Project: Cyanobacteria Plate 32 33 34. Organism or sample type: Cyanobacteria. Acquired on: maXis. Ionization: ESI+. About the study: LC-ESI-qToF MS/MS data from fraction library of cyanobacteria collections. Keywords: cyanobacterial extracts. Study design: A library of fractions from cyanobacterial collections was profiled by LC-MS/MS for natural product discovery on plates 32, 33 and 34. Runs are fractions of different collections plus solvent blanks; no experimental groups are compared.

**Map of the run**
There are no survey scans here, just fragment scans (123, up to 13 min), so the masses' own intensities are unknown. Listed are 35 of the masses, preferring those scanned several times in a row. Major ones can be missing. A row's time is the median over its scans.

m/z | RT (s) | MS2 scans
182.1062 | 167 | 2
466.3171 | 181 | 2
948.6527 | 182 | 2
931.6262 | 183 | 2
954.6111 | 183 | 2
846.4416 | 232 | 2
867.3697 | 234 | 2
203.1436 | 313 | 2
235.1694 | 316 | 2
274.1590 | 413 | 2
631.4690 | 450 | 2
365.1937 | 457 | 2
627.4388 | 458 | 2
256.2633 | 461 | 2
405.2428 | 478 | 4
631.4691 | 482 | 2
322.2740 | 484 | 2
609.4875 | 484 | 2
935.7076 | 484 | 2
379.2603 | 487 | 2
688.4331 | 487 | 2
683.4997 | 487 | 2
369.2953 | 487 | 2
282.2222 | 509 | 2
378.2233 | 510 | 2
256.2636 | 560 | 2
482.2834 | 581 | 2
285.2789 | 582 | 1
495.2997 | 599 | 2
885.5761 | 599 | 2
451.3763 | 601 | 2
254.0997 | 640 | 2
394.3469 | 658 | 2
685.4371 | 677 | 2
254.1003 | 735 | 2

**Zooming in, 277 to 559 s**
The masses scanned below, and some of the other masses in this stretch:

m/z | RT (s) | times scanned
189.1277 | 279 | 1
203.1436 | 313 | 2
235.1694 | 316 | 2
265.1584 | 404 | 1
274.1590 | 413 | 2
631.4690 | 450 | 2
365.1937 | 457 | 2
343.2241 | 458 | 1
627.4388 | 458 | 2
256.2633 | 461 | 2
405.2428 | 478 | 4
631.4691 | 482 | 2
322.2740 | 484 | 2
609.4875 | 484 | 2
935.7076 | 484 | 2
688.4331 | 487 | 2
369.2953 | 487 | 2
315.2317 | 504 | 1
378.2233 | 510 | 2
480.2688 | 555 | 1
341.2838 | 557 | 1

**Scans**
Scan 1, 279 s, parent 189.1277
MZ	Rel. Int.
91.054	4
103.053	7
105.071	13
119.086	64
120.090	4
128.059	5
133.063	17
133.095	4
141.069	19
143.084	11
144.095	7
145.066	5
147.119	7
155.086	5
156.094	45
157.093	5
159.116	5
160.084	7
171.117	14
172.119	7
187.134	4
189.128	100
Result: C13H17O+; most likely C13H16O as [M+H]+. No structure assigned.
Peak assignments: 91.054 C7H7+ (C6H10O lost) | 103.053 C8H7+ (C5H10O lost) | 105.071 C8H9+ (C5H8O lost) | 119.086 C9H11+ (C4H6O lost) | 141.069 C11H9+ | 155.086 C12H11+ | 156.094 C12H12+• | 159.116 C12H15+ (CH2O lost) | 171.117 C13H15+ (H2O lost) | 189.128 C13H17O+ (precursor)
Ranked candidates for C13H16O [M+H]+: 2,2,5,7-tetramethyl-3H-inden-1-one, Cc1cc(C)c2c(c1)CC(C)(C)C2=O, p=7% | 3,5,8-trimethyl-3,4-dihydro-2H-naphthalen-1-one, Cc1ccc(C)c2c1CC(C)CC2=O, p=5% | 3,6,8-trimethyl-3,4-dihydro-2H-naphthalen-1-one, Cc1cc(C)c2c(c1)CC(C)CC2=O, p=4% | 2,5,8-trimethyl-3,4-dihydro-2H-naphthalen-1-one, Cc1ccc(C)c2c1CCC(C)C2=O, p=4% | other, p=80%

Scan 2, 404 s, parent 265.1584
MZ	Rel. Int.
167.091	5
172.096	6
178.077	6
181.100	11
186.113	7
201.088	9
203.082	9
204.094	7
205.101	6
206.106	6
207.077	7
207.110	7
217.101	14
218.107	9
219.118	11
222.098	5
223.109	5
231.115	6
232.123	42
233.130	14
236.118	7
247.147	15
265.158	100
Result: Ion formula probably C19H21O+.
Peak assignments: 178.077 C14H10+• | 181.100 C14H13+ (C5H8O lost) | 204.094 C16H12+• | 205.101 C16H13+ (C3H8O lost) | 217.101 C17H13+ | 232.123 C18H16+• | 236.118 C17H16O+• | 247.147 C19H19+ (H2O lost) | 265.158 C19H21O+ (precursor)

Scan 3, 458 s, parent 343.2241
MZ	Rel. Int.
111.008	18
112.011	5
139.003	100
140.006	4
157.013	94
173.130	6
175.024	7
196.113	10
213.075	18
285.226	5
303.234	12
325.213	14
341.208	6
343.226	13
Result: Ion formula probably C20H32NaO3+. A better scan would help confirm this. Some main peaks are unassigned, so the spectrum may be mixed.

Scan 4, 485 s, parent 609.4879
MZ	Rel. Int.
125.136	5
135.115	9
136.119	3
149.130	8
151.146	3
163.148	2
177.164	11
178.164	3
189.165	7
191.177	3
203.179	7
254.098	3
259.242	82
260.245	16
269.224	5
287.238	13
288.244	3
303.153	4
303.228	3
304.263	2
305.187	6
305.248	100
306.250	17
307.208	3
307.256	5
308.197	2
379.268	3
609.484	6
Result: A weak lead: FA 20:4, C20H32O2, [2M+H]+. Another ion of the same compound would help confirm this.
Peak assignments: 177.164 C13H21+ | 189.165 C14H21+ | 203.179 C15H23+ | 259.242 C19H31+ | 287.238 C20H31O+ | 305.248 C20H33O2+ | 609.484 C40H65O4+ (precursor)

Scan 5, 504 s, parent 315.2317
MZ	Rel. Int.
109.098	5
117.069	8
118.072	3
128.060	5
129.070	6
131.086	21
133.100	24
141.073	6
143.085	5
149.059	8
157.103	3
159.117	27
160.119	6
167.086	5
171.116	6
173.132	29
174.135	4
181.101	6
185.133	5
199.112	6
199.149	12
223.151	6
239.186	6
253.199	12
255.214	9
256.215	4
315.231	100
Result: C21H31O2+; most likely C21H30O2 as [M+H]+. No structure assigned.
Peak assignments: 117.069 C9H9+ | 129.070 C10H9+ | 131.086 C10H11+ | 133.100 C10H13+ | 143.085 C11H11+ | 149.059 C9H9O2+ | 159.117 C12H15+ | 167.086 C13H11+ | 171.116 C13H15+ | 173.132 C13H17+ | 185.133 C14H17+ | 199.112 C14H15O+ | 199.149 C15H19+ | 315.231 C21H31O2+ (precursor)

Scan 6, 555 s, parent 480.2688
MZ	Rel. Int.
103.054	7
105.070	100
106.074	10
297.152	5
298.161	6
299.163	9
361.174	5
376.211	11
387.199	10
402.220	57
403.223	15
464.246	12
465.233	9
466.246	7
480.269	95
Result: Candidate ion formulas, none certain: C28H38N3O2S+ 0.27. Neutral losses: C6H6 to 402.220. By mass alone: 105.070 C8H9+, 103.054 C8H7+.

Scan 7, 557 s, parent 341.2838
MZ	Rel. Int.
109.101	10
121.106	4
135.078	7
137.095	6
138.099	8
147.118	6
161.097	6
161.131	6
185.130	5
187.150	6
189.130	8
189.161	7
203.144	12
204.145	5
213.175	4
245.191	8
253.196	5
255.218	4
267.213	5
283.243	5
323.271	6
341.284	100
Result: Ion formula probably C24H37O+.

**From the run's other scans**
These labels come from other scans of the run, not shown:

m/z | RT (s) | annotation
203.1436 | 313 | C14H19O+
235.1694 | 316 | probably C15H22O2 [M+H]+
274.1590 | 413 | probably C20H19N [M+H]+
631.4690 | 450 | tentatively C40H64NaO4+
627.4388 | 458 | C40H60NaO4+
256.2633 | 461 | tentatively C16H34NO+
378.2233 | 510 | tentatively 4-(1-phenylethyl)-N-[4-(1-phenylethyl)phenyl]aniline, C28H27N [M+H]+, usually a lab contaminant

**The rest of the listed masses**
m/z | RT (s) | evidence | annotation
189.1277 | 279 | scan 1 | probably C13H16O [M+H]+
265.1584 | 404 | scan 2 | tentatively C19H21O+
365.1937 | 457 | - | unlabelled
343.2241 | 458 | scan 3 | tentatively C20H32NaO3+ (the spectrum may be mixed)
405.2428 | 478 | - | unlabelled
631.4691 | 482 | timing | probably [2M+Na]+ of the molecule that gives 609.4875 (tentatively FA 20:4)
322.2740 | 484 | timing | probably [M+NH4]+ of the molecule that gives 609.4875 (tentatively FA 20:4)
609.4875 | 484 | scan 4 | tentatively FA 20:4, C20H32O2 [2M+H]+
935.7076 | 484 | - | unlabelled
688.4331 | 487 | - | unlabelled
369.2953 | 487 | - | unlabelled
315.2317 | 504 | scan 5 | probably C21H30O2 [M+H]+
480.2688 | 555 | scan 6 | unlabelled
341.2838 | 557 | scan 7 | tentatively C24H37O+

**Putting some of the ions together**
- At 484 s, 3 masses probably come from one molecule, tentatively FA 20:4 (C20H32O2): 609.4875 [2M+H]+, 322.2740 [M+NH4]+ and 631.4691 [2M+Na]+.